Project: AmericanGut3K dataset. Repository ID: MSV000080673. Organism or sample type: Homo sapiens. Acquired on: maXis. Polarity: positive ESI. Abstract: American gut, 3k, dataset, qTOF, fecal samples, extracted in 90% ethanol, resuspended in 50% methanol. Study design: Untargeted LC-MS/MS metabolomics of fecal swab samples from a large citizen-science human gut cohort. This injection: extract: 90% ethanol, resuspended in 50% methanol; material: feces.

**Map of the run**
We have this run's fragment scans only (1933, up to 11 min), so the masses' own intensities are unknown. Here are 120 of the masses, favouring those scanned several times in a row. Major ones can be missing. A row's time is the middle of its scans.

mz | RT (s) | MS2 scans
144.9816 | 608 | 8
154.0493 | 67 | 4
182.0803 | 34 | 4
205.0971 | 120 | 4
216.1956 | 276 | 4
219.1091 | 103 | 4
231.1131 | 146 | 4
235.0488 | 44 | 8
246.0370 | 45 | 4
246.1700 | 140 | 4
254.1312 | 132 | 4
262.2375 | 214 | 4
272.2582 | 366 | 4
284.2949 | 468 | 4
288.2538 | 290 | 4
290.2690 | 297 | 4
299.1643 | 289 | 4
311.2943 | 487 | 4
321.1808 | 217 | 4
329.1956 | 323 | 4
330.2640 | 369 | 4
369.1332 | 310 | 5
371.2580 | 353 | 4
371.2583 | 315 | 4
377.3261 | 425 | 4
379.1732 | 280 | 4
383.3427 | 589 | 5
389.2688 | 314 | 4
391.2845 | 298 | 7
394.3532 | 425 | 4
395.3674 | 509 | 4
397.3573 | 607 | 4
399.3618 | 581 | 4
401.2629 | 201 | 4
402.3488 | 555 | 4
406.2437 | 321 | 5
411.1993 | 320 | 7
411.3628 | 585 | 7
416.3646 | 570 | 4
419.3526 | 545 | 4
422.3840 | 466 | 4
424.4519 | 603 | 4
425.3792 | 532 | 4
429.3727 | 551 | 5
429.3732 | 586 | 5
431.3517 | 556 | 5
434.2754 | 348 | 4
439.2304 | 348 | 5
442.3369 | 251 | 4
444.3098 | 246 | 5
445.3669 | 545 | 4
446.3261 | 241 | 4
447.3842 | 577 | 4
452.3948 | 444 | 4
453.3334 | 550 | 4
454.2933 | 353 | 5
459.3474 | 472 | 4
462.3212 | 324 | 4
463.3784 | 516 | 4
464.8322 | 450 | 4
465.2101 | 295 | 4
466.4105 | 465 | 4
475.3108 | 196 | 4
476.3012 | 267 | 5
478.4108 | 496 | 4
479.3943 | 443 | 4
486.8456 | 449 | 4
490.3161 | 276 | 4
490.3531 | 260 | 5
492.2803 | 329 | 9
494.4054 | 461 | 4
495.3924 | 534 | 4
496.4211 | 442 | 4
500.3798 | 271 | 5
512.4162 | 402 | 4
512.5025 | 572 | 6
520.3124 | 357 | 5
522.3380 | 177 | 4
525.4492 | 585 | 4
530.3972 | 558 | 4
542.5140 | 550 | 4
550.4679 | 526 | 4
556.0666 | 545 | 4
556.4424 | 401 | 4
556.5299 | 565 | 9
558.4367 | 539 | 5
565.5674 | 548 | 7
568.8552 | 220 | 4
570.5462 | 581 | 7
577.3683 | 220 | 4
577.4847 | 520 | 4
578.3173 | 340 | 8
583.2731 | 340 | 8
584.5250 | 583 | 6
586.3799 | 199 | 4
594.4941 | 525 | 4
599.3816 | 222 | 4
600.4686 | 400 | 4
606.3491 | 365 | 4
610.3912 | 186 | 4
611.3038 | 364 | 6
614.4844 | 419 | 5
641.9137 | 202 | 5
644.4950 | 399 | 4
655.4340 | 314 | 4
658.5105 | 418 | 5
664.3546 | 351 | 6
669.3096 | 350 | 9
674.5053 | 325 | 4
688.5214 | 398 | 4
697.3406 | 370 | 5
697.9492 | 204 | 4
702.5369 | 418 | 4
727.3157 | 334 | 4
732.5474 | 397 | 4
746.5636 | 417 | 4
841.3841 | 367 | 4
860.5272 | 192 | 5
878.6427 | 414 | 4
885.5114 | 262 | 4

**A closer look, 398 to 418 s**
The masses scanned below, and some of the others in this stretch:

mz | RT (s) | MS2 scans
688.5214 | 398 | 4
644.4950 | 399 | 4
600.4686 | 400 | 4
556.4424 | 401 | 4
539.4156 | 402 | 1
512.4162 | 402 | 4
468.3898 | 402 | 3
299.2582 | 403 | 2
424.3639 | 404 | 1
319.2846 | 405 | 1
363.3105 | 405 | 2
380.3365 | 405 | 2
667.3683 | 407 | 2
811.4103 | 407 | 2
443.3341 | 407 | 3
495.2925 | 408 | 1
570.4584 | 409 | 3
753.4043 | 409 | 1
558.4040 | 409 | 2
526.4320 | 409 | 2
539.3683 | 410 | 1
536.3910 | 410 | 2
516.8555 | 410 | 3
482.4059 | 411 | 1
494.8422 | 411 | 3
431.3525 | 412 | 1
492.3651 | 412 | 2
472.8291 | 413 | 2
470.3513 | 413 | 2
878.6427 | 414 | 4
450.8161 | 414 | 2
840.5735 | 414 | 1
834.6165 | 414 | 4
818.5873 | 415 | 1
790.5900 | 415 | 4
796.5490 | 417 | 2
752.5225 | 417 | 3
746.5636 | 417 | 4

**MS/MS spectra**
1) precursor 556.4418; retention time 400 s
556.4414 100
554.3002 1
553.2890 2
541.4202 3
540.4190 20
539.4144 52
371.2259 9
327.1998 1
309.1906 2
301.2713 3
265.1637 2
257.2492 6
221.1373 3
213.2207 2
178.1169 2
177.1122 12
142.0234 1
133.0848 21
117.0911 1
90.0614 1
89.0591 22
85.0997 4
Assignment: Tentatively Octaethylene glycol monododecyl ether, CCCCCCCCCCCCOCCOCCOCCOCCOCCOCCOCCOCCO or a related isomer (C28H58O9, [M+NH4]+). Class: Organooxygen compounds.
Annotated peaks: 89.0591: C4H9O2+; 133.0848: C6H13O3+; 177.1122: C8H17O4+; 221.1373: C10H21O5+; 301.2713: C18H37O3+; 371.2259: C16H35O9+; 539.4144: C28H59O9+ (loss of NH3); 556.4414: C28H62NO9+ (precursor)

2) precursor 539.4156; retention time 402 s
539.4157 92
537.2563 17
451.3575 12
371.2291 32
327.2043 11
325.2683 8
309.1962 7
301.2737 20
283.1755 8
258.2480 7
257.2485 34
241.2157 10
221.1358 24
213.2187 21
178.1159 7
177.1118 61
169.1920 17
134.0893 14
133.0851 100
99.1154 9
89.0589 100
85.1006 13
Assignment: Comes out with scan 1, and the two masses fit one molecule, C28H58O9, as [M+NH4]+ there and [M+H]+ here. So this ion is probably C28H59O9+.
Candidates for C28H58O9 [M+H]+, with the chance of each: Octaethylene glycol monododecyl ether, CCCCCCCCCCCCOCCOCCOCCOCCOCCOCCOCCOCCO: 0.50; something else: 0.50
Annotated peaks: 85.1006: C6H13+; 89.0589: C4H9O2+; 133.0851: C6H13O3+; 177.1118: C8H17O4+; 241.2157: C15H29O2+; 257.2485: C16H33O2+; 283.1755: C12H27O7+; 301.2737: C18H37O3+; 371.2291: C16H35O9+; 539.4157: C28H59O9+ (precursor)

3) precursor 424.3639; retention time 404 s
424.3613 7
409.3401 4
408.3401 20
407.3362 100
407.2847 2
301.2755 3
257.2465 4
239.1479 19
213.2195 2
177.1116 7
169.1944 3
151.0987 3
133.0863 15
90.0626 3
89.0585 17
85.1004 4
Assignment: Likely Laureth-5, CCCCCCCCCCCCOCCOCCOCCOCCOCCO or a close isomer (C22H46O6, [M+NH4]+). Class: Organooxygen compounds.
Annotated peaks: 85.1004: C6H13+; 239.1479: C10H23O6+; 407.3362: C22H47O6+ (loss of NH3); 424.3613: C22H50NO6+ (precursor)

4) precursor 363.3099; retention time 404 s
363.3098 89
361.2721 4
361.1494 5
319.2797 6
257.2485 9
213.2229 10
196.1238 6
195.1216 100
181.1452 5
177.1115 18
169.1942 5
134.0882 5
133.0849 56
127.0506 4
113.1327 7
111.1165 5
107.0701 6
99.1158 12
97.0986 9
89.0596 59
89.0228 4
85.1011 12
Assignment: Tentatively 3,6,9,12-Tetraoxatetracosan-1-ol, CCCCCCCCCCCCOCCOCCOCCOCCO or a related isomer (C20H42O5, [M+H]+).
Candidates for C20H42O5 [M+H]+, with the chance of each: 3,6,9,12-Tetraoxatetracosan-1-ol, CCCCCCCCCCCCOCCOCCOCCOCCO: 0.40; something else: 0.60
Annotated peaks: 85.1011: C6H13+; 89.0228: C3H5O3+; 99.1158: C7H15+; 107.0701: C4H11O3+; 111.1165: C8H15+; 113.1327: C8H17+; 169.1942: C12H25+; 195.1216: C8H19O5+; 257.2485: C16H33O2+; 363.3098: C20H43O5+ (precursor)

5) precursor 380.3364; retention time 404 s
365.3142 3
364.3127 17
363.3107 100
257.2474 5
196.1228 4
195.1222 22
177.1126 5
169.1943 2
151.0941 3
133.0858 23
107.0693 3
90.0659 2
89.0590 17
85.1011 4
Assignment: Elutes with scan 4, and together they fit one molecule, C20H42O5, as [M+H]+ there and [M+NH4]+ here. Likely 3,6,9,12-Tetraoxatetracosan-1-ol, CCCCCCCCCCCCOCCOCCOCCOCCO or a close isomer (C20H42O5, [M+NH4]+). Class: Organooxygen compounds.
Annotated peaks: 85.1011: C6H13+; 195.1222: C8H19O5+; 363.3107: C20H43O5+ (loss of NH3)

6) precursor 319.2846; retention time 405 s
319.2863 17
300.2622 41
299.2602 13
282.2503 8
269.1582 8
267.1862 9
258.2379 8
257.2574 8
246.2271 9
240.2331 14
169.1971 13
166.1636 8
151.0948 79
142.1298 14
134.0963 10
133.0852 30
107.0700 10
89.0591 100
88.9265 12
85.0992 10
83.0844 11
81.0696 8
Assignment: Tentatively Triethylene Glycol Monododecyl Ether, CCCCCCCCCCCCOCCOCCOCCO or a related isomer (C18H38O4, [M+H]+). Some main peaks are unassigned, so the spectrum may be mixed.

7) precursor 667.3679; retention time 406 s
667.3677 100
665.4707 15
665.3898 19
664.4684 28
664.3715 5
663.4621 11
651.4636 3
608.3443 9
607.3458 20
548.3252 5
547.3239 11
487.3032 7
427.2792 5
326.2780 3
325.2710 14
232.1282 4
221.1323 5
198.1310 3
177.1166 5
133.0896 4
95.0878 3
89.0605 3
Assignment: Losses from the precursor: C2H4O2 to 607.3458, C6H12O6 to 487.3032. By mass alone: 89.0605 C4H9O2+. Formula: undetermined. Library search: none.

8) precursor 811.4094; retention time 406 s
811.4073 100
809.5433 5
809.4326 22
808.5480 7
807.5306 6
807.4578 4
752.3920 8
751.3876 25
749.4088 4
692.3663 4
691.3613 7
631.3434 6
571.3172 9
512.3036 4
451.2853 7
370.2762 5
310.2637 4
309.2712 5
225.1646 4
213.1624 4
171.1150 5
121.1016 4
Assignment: Ion formula probably C39H64NaO16+. A better scan would help confirm this.

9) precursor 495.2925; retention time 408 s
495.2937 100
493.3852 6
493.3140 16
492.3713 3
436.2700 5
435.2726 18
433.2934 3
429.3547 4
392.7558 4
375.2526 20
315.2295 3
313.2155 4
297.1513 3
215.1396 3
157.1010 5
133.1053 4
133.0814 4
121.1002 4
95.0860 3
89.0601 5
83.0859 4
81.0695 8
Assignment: Ion formula probably C25H44NaO8+.

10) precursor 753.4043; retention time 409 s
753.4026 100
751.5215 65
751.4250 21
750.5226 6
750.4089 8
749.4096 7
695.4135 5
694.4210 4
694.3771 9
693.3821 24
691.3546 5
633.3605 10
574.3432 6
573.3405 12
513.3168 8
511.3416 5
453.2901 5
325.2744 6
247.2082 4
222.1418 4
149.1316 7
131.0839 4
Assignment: Losses from the precursor: C2H4O2 to 693.3821, C6H12O6 to 573.3405. By mass alone: 149.1316 C11H17+. Formula: undetermined. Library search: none.

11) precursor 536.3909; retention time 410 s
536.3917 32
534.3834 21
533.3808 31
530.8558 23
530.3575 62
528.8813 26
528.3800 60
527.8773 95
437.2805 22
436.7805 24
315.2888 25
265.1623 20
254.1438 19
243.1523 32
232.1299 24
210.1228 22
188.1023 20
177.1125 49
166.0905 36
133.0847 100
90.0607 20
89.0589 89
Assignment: By mass alone: 89.0589 C4H9O2+. Commonly read as 89.0589 (polyethylene glycol unit), though other structures fit. Formula: undetermined. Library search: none.

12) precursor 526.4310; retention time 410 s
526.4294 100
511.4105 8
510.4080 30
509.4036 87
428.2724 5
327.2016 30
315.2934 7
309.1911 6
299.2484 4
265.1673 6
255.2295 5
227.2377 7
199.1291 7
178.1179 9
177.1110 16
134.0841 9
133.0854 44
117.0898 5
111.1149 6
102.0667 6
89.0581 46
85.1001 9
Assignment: Likely formula C27H56O8 ([M+NH4]+, ion C27H60NO8+). Class: Organooxygen compounds.
Candidates for C27H56O8 [M+NH4]+, with the chance of each: CCCCCCCCCCCCCOCCOCCOCCOCCOCCOCCOCCO: 0.23; CC(C)CCCCCCCCCCOCCOCCOCCOCCOCCOCCOCCO: 0.16; something else: 0.61
Annotated peaks: 85.1001: C6H13+; 117.0898: C6H13O2+; 227.2377: C15H31O+; 327.2016: C14H31O8+; 509.4036: C27H57O8+ (loss of NH3); 526.4294: C27H60NO8+ (precursor)

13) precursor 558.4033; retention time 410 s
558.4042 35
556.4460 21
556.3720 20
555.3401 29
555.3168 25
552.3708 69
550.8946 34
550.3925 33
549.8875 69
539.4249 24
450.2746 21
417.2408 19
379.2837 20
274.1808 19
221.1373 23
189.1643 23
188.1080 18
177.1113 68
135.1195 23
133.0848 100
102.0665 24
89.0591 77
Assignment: By mass alone: 89.0591 C4H9O2+. Commonly read as 89.0591 (polyethylene glycol unit), though other structures fit. Formula: undetermined. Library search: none.

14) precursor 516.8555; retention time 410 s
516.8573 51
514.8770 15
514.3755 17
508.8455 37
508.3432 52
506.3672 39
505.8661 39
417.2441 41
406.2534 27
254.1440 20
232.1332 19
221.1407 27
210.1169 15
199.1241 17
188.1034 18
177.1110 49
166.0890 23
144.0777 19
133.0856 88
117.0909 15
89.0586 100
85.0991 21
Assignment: By mass alone: 89.0586 C4H9O2+. Commonly read as 89.0586 (polyethylene glycol unit), though other structures fit. Formula: undetermined. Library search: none.

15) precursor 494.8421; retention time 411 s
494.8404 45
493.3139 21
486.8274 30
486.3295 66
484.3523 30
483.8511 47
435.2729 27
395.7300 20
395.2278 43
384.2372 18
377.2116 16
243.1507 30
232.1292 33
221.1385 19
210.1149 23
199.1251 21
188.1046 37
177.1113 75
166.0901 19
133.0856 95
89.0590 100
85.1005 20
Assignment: By mass alone: 89.0590 C4H9O2+, 85.1005 C6H13+. Commonly read as 89.0590 (polyethylene glycol unit), though other structures fit. Formula: undetermined. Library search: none.

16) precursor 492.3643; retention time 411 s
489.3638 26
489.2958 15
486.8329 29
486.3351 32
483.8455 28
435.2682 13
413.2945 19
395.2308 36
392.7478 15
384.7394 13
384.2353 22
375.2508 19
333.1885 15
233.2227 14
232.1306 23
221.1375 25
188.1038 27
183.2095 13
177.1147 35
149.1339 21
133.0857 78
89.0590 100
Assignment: Ion formula probably C27H51NNaO5+.
Annotated peaks: 183.2095: C13H27+; 188.1038: C10H15NNaO+; 232.1306: C12H19NNaO2+; 375.2508: C21H36NaO4+

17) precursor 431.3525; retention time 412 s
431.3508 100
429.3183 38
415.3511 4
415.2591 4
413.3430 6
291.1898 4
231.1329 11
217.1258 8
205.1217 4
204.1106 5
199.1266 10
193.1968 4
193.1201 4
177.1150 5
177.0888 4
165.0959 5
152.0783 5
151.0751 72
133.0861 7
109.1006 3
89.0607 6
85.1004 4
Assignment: Ion formula probably C28H47O3+.
Annotated peaks: 85.1004: C6H13+; 109.1006: C8H13+; 151.0751: C9H11O2+; 205.1217: C13H17O2+; 413.3430: C28H45O2+ (loss of H2O); 431.3508: C28H47O3+ (precursor)

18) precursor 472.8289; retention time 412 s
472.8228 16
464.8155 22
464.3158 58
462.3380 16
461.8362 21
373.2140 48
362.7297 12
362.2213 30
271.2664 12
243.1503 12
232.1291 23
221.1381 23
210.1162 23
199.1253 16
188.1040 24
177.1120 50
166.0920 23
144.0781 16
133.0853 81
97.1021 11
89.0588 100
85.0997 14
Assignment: By mass alone: 89.0588 C4H9O2+. Commonly read as 89.0588 (polyethylene glycol unit), though other structures fit. Formula: undetermined. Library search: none.

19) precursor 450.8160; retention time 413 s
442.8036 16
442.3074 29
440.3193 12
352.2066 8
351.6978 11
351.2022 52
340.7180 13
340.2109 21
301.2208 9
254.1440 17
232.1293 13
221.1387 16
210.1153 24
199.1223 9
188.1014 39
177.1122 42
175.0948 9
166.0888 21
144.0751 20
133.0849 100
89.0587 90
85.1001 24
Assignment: By mass alone: 89.0587 C4H9O2+, 85.1001 C6H13+. Commonly read as 89.0587 (polyethylene glycol unit), though other structures fit. Formula: undetermined. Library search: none.

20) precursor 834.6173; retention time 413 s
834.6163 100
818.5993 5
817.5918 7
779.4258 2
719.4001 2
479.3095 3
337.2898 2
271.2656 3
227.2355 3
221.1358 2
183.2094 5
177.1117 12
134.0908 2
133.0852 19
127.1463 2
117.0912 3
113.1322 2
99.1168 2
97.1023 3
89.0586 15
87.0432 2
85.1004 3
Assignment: Ion formula probably C41H88NO15+.
Candidates for C41H84O15 [M+NH4]+, with the chance of each: CCCCCCCCCCCCCOCCOCCOCCOCCOCCOCCOCCOCCOCCOCCOCCOCCOCCOCCO: 0.32; CC(C)CCCCCCCCCCOCCOCCOCCOCCOCCOCCOCCOCCOCCOCCOCCOCCOCCOCCO: 0.05; something else: 0.63
Annotated peaks: 85.1004: C6H13+; 87.0432: C4H7O2+; 89.0586: C4H9O2+; 99.1168: C7H15+; 113.1322: C8H17+; 117.0912: C6H13O2+; 133.0852: C6H13O3+; 177.1117: C8H17O4+; 183.2094: C13H27+; 227.2355: C15H31O+; 337.2898: C25H37+; 817.5918: C41H85O15+ (loss of NH3); 834.6163: C41H88NO15+ (precursor)

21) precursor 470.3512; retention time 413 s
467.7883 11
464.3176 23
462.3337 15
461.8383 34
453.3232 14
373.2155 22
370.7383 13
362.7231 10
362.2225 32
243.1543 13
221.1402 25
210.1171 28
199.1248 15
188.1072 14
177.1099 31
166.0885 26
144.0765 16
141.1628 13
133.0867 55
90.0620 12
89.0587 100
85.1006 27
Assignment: Losses from the precursor: NH3 to 453.3232. By mass alone: 141.1628 C10H21+, 133.0867 C6H13O3+, 89.0587 C4H9O2+, 85.1006 C6H13+. Commonly read as 133.0867 (polyethylene glycol unit), 89.0587 (polyethylene glycol unit), though other structures fit. Formula: undetermined. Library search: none.

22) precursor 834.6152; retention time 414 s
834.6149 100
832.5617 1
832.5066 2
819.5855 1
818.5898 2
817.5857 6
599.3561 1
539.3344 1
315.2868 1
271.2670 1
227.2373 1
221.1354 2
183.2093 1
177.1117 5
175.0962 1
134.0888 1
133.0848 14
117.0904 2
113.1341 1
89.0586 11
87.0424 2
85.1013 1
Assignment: Tentatively CCCCCCCCCCCCCOCCOCCOCCOCCOCCOCCOCCOCCOCCOCCOCCOCCOCCOCCO or a related isomer (C41H84O15, [M+NH4]+).
Candidates for C41H84O15 [M+NH4]+, with the chance of each: CCCCCCCCCCCCCOCCOCCOCCOCCOCCOCCOCCOCCOCCOCCOCCOCCOCCOCCO: 0.37; CC(C)CCCCCCCCCCOCCOCCOCCOCCOCCOCCOCCOCCOCCOCCOCCOCCOCCOCCO: 0.05; something else: 0.58
Annotated peaks: 85.1013: C6H13+; 89.0586: C4H9O2+; 117.0904: C6H13O2+; 133.0848: C6H13O3+; 175.0962: C8H15O4+; 177.1117: C8H17O4+; 183.2093: C13H27+; 227.2373: C15H31O+; 315.2868: C19H39O3+; 817.5857: C41H85O15+ (loss of NH3); 834.6149: C41H88NO15+ (precursor)

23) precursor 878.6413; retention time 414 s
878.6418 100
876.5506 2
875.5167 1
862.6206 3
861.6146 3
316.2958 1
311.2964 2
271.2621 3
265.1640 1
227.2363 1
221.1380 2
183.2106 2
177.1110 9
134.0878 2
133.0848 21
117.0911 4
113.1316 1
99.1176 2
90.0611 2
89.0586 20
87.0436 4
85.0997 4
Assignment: Ion formula probably C43H92NO16+.
Candidates for C43H88O16 [M+NH4]+, with the chance of each: CCCCCCCCCCCCCOCCOCCOCCOCCOCCOCCOCCOCCOCCOCCOCCOCCOCCOCCOCCO: 0.36; CC(C)CCCCCCCCCCOCCOCCOCCOCCOCCOCCOCCOCCOCCOCCOCCOCCOCCOCCOCCO: 0.07; something else: 0.57
Annotated peaks: 87.0436: C4H7O2+; 89.0586: C4H9O2+; 99.1176: C7H15+; 113.1316: C8H17+; 117.0911: C6H13O2+; 133.0848: C6H13O3+; 177.1110: C8H17O4+; 183.2106: C13H27+; 221.1380: C10H21O5+; 227.2363: C15H31O+; 265.1640: C12H25O6+; 271.2621: C17H35O2+; 861.6146: C43H89O16+ (loss of NH3); 878.6418: C43H92NO16+ (precursor)

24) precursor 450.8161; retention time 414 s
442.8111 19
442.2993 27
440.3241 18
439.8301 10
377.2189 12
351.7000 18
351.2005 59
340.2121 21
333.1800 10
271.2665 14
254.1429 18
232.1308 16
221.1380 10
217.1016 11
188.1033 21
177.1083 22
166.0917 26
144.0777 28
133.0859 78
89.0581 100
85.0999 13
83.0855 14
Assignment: By mass alone: 133.0859 C6H13O3+, 83.0855 C6H11+. Commonly read as 133.0859 (polyethylene glycol unit), though other structures fit. Formula: undetermined. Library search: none.

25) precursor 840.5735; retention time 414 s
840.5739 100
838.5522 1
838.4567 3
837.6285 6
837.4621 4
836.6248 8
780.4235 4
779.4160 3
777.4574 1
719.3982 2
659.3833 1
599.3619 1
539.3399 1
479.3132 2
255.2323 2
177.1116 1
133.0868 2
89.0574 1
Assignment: Ion formula probably C44H84NNaO10P+. Another ion of the same compound would help confirm this.

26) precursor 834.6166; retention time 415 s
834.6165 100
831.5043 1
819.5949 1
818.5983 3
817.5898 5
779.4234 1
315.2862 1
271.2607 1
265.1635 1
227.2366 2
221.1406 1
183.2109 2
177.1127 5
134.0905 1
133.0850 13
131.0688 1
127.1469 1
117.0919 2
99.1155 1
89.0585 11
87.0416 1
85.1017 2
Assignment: Tentatively CCCCCCCCCCCCCOCCOCCOCCOCCOCCOCCOCCOCCOCCOCCOCCOCCOCCOCCO or a related isomer (C41H84O15, [M+NH4]+). Class: Organooxygen compounds.
Candidates for C41H84O15 [M+NH4]+, with the chance of each: CCCCCCCCCCCCCOCCOCCOCCOCCOCCOCCOCCOCCOCCOCCOCCOCCOCCOCCO: 0.37; CC(C)CCCCCCCCCCOCCOCCOCCOCCOCCOCCOCCOCCOCCOCCOCCOCCOCCOCCO: 0.05; something else: 0.58
Annotated peaks: 85.1017: C6H13+; 89.0585: C4H9O2+; 127.1469: C9H19+; 133.0850: C6H13O3+; 177.1127: C8H17O4+; 183.2109: C13H27+; 227.2366: C15H31O+; 265.1635: C12H25O6+; 817.5898: C41H85O15+ (loss of NH3); 834.6165: C41H88NO15+ (precursor)

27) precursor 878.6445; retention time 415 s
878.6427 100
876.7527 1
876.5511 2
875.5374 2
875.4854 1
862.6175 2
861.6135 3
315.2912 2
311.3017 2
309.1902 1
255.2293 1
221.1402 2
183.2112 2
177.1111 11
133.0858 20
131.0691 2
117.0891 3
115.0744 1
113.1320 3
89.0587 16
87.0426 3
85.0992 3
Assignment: Ion formula probably C43H92NO16+.
Candidates for C43H88O16 [M+NH4]+, with the chance of each: CCCCCCCCCCCCCOCCOCCOCCOCCOCCOCCOCCOCCOCCOCCOCCOCCOCCOCCOCCO: 0.36; CC(C)CCCCCCCCCCOCCOCCOCCOCCOCCOCCOCCOCCOCCOCCOCCOCCOCCOCCOCCO: 0.07; something else: 0.57
Annotated peaks: 89.0587: C4H9O2+; 113.1320: C8H17+; 115.0744: C6H11O2+; 131.0691: C6H11O3+; 133.0858: C6H13O3+; 177.1111: C8H17O4+; 183.2112: C13H27+; 221.1402: C13H19NO2+•; 309.1902: C14H29O7+; 861.6135: C43H89O16+ (loss of NH3); 878.6427: C43H92NO16+ (precursor)

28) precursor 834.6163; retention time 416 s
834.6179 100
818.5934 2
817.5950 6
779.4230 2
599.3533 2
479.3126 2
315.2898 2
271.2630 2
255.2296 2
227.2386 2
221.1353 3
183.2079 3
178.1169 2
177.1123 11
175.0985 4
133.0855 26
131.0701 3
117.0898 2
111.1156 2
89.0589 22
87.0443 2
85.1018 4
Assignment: Tentatively CCCCCCCCCCCCCOCCOCCOCCOCCOCCOCCOCCOCCOCCOCCOCCOCCOCCOCCO or a related isomer (C41H84O15, [M+NH4]+). Class: Organooxygen compounds.
Candidates for C41H84O15 [M+NH4]+, with the chance of each: CCCCCCCCCCCCCOCCOCCOCCOCCOCCOCCOCCOCCOCCOCCOCCOCCOCCOCCO: 0.37; CC(C)CCCCCCCCCCOCCOCCOCCOCCOCCOCCOCCOCCOCCOCCOCCOCCOCCOCCO: 0.05; something else: 0.58
Annotated peaks: 85.1018: C6H13+; 87.0443: C4H7O2+; 89.0589: C4H9O2+; 111.1156: C8H15+; 117.0898: C6H13O2+; 131.0701: C6H11O3+; 133.0855: C6H13O3+; 175.0985: C11H13NO+•; 177.1123: C8H17O4+; 271.2630: C17H35O2+; 315.2898: C19H39O3+; 834.6179: C41H88NO15+ (precursor)

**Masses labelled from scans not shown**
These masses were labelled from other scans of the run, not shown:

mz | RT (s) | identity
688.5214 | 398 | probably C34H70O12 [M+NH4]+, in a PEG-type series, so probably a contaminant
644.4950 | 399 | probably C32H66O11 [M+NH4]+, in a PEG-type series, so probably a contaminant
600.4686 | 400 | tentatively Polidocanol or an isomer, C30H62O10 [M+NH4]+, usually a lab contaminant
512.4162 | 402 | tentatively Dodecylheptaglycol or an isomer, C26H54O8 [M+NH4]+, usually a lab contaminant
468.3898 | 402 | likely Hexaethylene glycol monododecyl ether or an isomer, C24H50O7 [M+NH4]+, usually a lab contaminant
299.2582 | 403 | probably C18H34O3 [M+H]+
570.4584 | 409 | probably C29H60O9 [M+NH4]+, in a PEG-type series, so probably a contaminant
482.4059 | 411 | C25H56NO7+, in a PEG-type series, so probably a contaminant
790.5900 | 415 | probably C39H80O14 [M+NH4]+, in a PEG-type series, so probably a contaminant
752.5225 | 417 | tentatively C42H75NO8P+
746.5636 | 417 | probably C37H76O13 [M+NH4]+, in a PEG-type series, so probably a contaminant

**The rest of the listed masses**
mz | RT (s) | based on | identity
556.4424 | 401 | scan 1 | tentatively Octaethylene glycol monododecyl ether or an isomer, C28H58O9 [M+NH4]+, usually a lab contaminant
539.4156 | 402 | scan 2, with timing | probably [M+H]+ of the molecule that gives 556.4424 (tentatively Octaethylene glycol monododecyl ether or an isomer), usually a lab contaminant
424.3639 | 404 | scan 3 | likely Laureth-5 or an isomer, C22H46O6 [M+NH4]+, usually a lab contaminant
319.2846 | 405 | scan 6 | tentatively Triethylene Glycol Monododecyl Ether or an isomer, C18H38O4 [M+H]+ (the spectrum may be mixed), usually a lab contaminant
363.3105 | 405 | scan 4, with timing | probably [M+H]+ of the molecule that gives 380.3365 (likely 3,6,9,12-Tetraoxatetracosan-1-ol or an isomer), usually a lab contaminant
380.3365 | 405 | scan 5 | likely 3,6,9,12-Tetraoxatetracosan-1-ol or an isomer, C20H42O5 [M+NH4]+, usually a lab contaminant
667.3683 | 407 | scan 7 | unknown
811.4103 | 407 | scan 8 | tentatively C39H64NaO16+
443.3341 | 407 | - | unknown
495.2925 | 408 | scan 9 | tentatively C25H44NaO8+
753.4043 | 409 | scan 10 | unknown
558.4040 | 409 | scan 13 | unknown
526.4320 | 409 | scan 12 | probably C27H56O8 [M+NH4]+, in a PEG-type series, so probably a contaminant
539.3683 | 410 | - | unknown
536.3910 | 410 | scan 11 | unknown
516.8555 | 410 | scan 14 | unknown
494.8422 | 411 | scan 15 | unknown
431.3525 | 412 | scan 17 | tentatively C28H47O3+
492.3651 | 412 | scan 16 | tentatively C27H51NNaO5+
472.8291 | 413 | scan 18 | unknown
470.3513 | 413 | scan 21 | unknown
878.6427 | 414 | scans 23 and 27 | tentatively C43H92NO16+, in a PEG-type series, so probably a contaminant
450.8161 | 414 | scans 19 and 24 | unknown
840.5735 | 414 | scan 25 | tentatively C44H84NNaO10P+
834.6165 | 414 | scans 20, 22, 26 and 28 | tentatively CCCCCCCCCCCCCOCCOCCOCCOCCOCCOCCOCCOCCOCCOCCOCCOCCOCCOCCO or an isomer, C41H84O15 [M+NH4]+, usually a lab contaminant
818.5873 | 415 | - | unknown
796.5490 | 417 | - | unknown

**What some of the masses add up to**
- At 401 s, 2 masses probably come from one molecule, tentatively Octaethylene glycol monododecyl ether or an isomer (C28H58O9), usually a lab contaminant: 556.4424 [M+NH4]+ and 539.4156 [M+H]+.
- At 405 s, 2 masses probably come from one molecule, likely 3,6,9,12-Tetraoxatetracosan-1-ol or an isomer (C20H42O5), usually a lab contaminant: 380.3365 [M+NH4]+ and 363.3105 [M+H]+.